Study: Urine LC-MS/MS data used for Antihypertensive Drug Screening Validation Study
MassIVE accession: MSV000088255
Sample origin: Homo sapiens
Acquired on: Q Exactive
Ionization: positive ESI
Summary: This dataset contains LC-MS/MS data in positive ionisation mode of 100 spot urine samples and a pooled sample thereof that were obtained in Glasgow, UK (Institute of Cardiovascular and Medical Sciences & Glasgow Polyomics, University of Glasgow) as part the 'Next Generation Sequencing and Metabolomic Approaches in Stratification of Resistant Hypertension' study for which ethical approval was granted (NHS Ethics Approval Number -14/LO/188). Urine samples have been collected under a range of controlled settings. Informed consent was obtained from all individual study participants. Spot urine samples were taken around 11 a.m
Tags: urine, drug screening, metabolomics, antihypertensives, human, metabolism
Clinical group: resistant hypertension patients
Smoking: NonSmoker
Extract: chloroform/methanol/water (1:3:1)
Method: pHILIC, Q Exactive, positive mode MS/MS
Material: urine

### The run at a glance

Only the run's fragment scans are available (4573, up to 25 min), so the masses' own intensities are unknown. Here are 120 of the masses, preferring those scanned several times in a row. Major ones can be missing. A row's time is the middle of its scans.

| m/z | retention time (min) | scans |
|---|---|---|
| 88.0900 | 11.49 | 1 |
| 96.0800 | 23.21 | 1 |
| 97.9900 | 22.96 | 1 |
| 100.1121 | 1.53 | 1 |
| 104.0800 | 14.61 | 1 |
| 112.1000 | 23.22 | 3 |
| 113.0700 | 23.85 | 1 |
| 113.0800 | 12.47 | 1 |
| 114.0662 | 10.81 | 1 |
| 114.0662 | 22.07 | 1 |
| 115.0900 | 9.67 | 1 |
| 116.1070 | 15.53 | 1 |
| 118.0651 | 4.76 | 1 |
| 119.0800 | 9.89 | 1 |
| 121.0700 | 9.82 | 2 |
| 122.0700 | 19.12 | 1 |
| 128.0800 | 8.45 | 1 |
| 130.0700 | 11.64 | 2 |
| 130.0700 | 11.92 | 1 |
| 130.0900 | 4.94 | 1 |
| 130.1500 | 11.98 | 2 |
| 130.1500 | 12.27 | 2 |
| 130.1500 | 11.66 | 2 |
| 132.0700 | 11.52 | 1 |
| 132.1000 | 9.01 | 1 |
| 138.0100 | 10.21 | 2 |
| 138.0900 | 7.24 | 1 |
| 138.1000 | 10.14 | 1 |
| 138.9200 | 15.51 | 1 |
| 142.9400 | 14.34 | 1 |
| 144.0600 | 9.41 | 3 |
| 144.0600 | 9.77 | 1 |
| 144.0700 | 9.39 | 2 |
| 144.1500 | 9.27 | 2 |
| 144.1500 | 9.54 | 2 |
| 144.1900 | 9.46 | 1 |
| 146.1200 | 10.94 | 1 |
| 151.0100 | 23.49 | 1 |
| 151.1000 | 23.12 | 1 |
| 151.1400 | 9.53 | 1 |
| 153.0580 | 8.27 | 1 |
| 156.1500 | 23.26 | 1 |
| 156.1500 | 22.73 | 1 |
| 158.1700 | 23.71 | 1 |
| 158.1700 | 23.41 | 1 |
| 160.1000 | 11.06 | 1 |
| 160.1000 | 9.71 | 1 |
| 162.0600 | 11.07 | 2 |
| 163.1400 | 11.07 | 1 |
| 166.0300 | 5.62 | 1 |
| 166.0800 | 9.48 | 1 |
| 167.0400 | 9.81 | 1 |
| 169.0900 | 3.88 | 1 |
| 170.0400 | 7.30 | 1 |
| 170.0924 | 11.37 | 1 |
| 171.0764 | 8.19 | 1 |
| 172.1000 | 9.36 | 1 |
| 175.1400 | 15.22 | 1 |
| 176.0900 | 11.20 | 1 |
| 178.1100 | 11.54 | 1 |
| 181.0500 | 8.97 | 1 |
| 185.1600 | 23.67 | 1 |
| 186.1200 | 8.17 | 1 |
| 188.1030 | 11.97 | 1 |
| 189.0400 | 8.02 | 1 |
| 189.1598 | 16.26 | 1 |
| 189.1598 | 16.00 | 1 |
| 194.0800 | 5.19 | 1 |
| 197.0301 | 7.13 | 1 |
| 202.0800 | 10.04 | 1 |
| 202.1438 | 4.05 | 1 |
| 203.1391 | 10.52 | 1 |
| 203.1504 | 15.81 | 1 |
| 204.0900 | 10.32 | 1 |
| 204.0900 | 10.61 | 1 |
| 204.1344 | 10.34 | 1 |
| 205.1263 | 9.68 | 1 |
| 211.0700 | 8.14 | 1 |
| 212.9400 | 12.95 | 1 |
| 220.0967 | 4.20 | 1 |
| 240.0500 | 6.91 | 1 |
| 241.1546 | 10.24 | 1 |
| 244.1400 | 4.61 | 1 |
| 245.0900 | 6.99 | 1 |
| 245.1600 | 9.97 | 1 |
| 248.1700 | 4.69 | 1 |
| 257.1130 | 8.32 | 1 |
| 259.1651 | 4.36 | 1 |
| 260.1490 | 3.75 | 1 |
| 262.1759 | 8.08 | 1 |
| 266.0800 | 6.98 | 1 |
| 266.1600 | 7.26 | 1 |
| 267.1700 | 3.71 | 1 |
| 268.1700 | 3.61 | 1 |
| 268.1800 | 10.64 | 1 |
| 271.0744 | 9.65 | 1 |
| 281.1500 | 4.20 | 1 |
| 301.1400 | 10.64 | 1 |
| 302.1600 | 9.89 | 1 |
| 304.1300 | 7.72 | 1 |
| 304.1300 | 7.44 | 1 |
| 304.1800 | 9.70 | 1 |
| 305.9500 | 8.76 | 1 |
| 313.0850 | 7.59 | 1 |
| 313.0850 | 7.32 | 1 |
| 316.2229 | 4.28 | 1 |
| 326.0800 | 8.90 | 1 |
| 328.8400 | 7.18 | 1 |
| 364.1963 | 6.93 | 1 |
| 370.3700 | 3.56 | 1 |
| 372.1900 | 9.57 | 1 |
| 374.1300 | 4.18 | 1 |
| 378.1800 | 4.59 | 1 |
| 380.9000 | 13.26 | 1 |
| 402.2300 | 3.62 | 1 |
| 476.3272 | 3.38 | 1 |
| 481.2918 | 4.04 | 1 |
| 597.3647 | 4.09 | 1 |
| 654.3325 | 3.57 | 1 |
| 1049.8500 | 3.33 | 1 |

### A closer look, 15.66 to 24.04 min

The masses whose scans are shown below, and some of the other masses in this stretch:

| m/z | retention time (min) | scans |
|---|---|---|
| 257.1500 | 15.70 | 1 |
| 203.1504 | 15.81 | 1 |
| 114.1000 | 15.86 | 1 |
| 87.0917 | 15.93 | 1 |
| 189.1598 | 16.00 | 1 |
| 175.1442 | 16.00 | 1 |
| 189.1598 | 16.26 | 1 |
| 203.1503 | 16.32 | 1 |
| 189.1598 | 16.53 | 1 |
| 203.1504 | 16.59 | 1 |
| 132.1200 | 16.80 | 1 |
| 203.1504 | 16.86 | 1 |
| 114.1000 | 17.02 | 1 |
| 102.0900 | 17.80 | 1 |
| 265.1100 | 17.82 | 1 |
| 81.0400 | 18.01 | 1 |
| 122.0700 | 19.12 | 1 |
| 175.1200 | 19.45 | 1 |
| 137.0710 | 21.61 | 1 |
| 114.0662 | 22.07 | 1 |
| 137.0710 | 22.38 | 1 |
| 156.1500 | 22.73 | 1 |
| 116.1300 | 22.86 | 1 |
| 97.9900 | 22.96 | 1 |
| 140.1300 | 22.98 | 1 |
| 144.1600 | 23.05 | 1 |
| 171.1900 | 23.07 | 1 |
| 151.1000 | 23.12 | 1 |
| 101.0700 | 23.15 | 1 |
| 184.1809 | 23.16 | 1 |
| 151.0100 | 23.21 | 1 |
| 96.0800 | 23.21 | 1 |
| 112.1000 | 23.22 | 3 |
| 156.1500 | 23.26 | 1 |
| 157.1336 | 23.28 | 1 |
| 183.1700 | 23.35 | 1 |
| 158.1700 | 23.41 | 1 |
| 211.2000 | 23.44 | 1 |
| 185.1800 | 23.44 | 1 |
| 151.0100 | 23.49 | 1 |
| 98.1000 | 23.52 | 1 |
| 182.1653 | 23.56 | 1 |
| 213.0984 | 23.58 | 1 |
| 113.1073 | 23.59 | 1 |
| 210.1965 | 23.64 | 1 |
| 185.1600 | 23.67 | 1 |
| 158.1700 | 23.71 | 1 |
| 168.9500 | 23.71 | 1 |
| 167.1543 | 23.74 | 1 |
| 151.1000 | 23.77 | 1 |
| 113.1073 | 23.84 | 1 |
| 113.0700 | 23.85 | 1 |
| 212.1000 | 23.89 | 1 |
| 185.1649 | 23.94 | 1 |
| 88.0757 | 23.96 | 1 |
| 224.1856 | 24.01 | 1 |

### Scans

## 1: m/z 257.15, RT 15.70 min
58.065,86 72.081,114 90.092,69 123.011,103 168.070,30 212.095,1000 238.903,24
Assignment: Low-mass fragments fit 72.081 C4H10N+, 58.065 C3H8N+.

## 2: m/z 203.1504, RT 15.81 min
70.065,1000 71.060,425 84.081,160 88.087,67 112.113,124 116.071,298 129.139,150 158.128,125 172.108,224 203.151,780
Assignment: C8H18N4O2, seen as [M+H]+. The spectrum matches Symmetric dimethylarginine, CN=C(NC)NCCCC(N)C(=O)O (MSI level 2). The isomer N,N-dimethylarginine (CN(C)C(=N)NCCCC(N)C(=O)O) fits about as well. Belongs to Organic acids and derivatives > Carboxylic acids and derivatives.
Peaks: m/z 70.065 C4H8N+ | m/z 71.060 C3H7N2+ | m/z 88.087 C3H10N3+ | m/z 116.071 C5H10NO2+ | m/z 158.128 C7H16N3O+ | m/z 172.108 C7H14N3O2+ | m/z 203.151 C8H19N4O2+ (precursor)

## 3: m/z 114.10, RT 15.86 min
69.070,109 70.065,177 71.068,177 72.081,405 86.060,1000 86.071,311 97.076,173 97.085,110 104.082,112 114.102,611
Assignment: Not annotated.

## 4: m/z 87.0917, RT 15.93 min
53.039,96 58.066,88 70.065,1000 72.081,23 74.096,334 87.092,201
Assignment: Low-mass fragments fit 70.065 C4H8N+, 58.066 C3H8N+. Possible markers: 70.065 (proline immonium).

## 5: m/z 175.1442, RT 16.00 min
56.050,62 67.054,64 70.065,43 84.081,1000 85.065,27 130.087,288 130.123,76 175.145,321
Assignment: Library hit: N6,N6-Dimethyllysine; C8H18N2O2; [M+H]+; C(CCCN(C)C)C(N)C(=O)O. Belongs to Organic acids and derivatives / Carboxylic acids and derivatives.
Peaks: m/z 56.050 C3H6N+ | m/z 67.054 C5H7+ | m/z 84.081 C5H10N+ | m/z 85.065 C5H9O+ | m/z 130.087 C6H12NO2+ | m/z 130.123 C7H16NO+ | m/z 175.145 C8H19N2O2+ (precursor)

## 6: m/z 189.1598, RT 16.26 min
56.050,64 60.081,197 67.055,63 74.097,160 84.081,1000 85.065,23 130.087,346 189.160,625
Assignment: Nepsilon,nepsilon,nepsilon-trimethyllysine, C9H20N2O2, [M+H]+, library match (level 2). SMILES C[N+](C)(C)CCCCC(N)C(=O)[O-]. Class: Organic acids and derivatives / Carboxylic acids and derivatives.
Peaks: m/z 56.050 C3H6N+ | m/z 60.081 C3H10N+ protonated trimethylamine | m/z 67.055 C5H7+ | m/z 84.081 C5H10N+ | m/z 85.065 C5H9O+ | m/z 130.087 C6H12NO2+ | m/z 189.160 C9H21N2O2+ (precursor)

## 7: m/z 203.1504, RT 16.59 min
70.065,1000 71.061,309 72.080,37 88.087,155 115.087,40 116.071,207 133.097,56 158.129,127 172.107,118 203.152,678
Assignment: Putatively Symmetric dimethylarginine (C8H18N4O2, [M+H]+): N(CCCC(N)C(=O)O)C(=NC)NC The spectrum does not separate it from N,N-dimethylarginine (CN(C)C(=N)NCCCC(N)C(=O)O). Compound class: Organic acids and derivatives / Carboxylic acids and derivatives.
Peaks: m/z 70.065 C4H8N+ | m/z 71.061 C3H7N2+ | m/z 72.080 C4H10N+ | m/z 88.087 C3H10N3+ | m/z 115.087 C5H11N2O+ | m/z 116.071 C5H10NO2+ | m/z 133.097 C5H13N2O2+ | m/z 158.129 C7H16N3O+ | m/z 172.107 C7H14N3O2+ | m/z 203.152 C8H19N4O2+ (precursor)

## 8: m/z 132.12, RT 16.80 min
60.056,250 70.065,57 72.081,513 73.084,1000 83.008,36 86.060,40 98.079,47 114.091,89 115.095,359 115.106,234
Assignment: No annotation.

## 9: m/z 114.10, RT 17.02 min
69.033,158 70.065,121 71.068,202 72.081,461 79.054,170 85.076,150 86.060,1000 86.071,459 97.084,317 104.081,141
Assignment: No annotation.

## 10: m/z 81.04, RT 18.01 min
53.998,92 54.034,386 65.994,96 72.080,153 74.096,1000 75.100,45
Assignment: No annotation.

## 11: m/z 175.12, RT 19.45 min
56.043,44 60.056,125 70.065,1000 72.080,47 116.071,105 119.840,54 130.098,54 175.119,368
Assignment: Low-mass fragments fit 130.098 C5H12N3O+, 116.071 C5H10NO2+, 70.065 C4H8N+. Possible markers: 70.065 (proline immonium).

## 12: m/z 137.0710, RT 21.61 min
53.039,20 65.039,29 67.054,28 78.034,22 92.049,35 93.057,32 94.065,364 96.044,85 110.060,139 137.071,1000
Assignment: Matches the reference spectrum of 1-Methylnicotinamide. Formula C7H9N2O, ion [M]+, structure C[n+]1cccc(C(N)=O)c1.
Peaks: m/z 53.039 C4H5+ | m/z 65.039 C5H5+ | m/z 67.054 C5H7+ | m/z 78.034 C5H4N+ | m/z 92.049 C6H6N+ | m/z 94.065 C6H8N+ | m/z 96.044 C5H6NO+ | m/z 110.060 C6H8NO+ | m/z 137.071 C7H9N2O+ (precursor)

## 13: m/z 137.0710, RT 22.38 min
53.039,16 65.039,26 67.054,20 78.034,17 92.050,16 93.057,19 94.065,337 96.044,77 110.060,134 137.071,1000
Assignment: Level 2: 1-Methylnicotinamide | C7H9N2O | [M]+ | C[n+]1cccc(C(N)=O)c1.
Peaks: m/z 53.039 C4H5+ | m/z 65.039 C5H5+ | m/z 67.054 C5H7+ | m/z 78.034 C5H4N+ | m/z 92.050 C6H6N+ | m/z 94.065 C6H8N+ | m/z 96.044 C5H6NO+ | m/z 110.060 C6H8NO+ | m/z 137.071 C7H9N2O+ (precursor)

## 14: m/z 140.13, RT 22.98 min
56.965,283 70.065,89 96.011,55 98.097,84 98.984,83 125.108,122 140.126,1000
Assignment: Low-mass fragments fit 125.108 C7H13N2+, 98.097 C6H12N+, 70.065 C4H8N+. Possible markers: 70.065 (proline immonium).

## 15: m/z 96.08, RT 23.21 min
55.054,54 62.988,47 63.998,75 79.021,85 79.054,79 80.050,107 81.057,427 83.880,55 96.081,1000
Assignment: Low-mass fragments fit 80.050 C5H6N+, 79.054 C6H7+, 55.054 C4H7+.

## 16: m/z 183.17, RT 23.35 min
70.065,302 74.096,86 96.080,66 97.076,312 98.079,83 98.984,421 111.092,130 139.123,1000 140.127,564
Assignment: No annotation.

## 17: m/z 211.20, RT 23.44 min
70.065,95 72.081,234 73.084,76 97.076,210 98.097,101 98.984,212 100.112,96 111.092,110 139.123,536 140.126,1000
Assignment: Ion formula probably C12H24N3+. The selected precursor is its M+1 isotope peak.

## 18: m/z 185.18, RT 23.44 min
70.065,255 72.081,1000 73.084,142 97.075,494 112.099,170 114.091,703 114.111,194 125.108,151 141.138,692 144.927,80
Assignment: No annotation.

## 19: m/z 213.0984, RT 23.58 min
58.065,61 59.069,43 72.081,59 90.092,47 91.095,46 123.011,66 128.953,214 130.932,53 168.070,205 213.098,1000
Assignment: The ion is C7H18NO4S+. Class: Organic sulfonic acids and derivatives. The selected precursor is its M+1 isotope peak.

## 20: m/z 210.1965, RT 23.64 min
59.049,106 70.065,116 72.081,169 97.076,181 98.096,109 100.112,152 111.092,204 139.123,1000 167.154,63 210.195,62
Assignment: Low-mass fragments fit 167.154 C10H19N2+, 139.123 C8H15N2+, 111.092 C6H11N2+, 100.112 C6H14N+, 98.096 C6H12N+, 97.076 C5H9N2+, 72.081 C4H10N+, 70.065 C4H8N+.

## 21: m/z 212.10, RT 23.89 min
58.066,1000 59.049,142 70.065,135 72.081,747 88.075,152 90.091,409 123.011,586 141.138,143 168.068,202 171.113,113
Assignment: Low-mass fragments fit 90.091 C4H12NO+, 88.075 C4H10NO+, 72.081 C4H10N+, 70.065 C4H8N+, 59.049 C3H7O+, 58.066 C3H8N+.

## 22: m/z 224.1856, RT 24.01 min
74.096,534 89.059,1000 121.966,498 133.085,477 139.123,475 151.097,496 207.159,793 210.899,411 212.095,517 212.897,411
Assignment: Low-mass fragments fit 151.097 C7H11N4+, 139.123 C8H15N2+, 74.096 C4H12N+.

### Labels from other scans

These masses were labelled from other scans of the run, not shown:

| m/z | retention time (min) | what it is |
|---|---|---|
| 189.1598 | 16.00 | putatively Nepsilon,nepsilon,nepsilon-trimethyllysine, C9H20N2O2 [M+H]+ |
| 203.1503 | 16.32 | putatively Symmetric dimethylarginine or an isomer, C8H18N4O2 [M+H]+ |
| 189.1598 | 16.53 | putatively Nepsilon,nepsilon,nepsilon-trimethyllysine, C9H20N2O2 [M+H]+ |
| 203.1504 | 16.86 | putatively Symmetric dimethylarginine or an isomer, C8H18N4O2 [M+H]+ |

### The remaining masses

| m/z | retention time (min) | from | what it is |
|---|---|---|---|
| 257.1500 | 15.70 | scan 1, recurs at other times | no label (perhaps background, or a peak's tail) |
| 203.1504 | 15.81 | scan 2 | putatively Symmetric dimethylarginine or an isomer, C8H18N4O2 [M+H]+ |
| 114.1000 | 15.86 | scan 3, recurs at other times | no label (perhaps background, or a peak's tail) |
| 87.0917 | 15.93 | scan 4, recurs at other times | no label (perhaps background, or a peak's tail) |
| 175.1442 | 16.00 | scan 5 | putatively N6,N6-Dimethyllysine, C8H18N2O2 [M+H]+ |
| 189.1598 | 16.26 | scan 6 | putatively Nepsilon,nepsilon,nepsilon-trimethyllysine, C9H20N2O2 [M+H]+ |
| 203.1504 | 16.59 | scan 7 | putatively Symmetric dimethylarginine or an isomer, C8H18N4O2 [M+H]+ |
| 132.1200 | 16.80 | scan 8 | no label |
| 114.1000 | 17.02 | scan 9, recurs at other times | no label (perhaps background, or a peak's tail) |
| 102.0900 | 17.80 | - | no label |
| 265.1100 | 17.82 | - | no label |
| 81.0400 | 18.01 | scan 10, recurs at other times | no label (perhaps background, or a peak's tail) |
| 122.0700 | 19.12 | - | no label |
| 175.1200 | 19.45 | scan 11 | no label |
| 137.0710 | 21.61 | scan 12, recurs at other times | putatively 1-Methylnicotinamide, C7H9N2O [M]+ (perhaps background, or a peak's tail) |
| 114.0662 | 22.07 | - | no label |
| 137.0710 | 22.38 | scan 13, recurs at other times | putatively 1-Methylnicotinamide, C7H9N2O [M]+ (perhaps background, or a peak's tail) |
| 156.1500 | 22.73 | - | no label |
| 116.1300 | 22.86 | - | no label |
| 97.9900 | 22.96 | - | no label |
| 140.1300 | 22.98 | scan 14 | no label |
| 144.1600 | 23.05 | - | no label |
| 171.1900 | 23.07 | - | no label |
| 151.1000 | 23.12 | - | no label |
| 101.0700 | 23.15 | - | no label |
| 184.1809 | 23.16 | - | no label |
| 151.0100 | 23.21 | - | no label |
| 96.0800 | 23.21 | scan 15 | no label |
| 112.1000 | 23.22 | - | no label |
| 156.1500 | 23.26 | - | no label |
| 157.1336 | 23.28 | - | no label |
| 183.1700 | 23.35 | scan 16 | no label |
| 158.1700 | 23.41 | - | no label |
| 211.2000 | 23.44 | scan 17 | perhaps an isotope peak of C12H24N3+ |
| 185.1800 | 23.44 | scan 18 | no label |
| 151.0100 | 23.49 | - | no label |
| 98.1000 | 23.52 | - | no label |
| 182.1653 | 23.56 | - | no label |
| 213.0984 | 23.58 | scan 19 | perhaps an isotope peak of C7H18NO4S+ |
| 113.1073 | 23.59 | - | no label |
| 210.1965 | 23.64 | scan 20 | no label |
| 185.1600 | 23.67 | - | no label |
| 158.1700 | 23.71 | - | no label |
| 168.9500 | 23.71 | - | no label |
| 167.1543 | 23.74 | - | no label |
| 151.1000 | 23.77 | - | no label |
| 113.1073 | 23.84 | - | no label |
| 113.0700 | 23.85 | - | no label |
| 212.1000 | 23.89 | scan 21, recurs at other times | no label (perhaps background, or a peak's tail) |
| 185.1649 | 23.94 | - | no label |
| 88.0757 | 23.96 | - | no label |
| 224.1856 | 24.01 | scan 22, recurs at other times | no label (perhaps background, or a peak's tail) |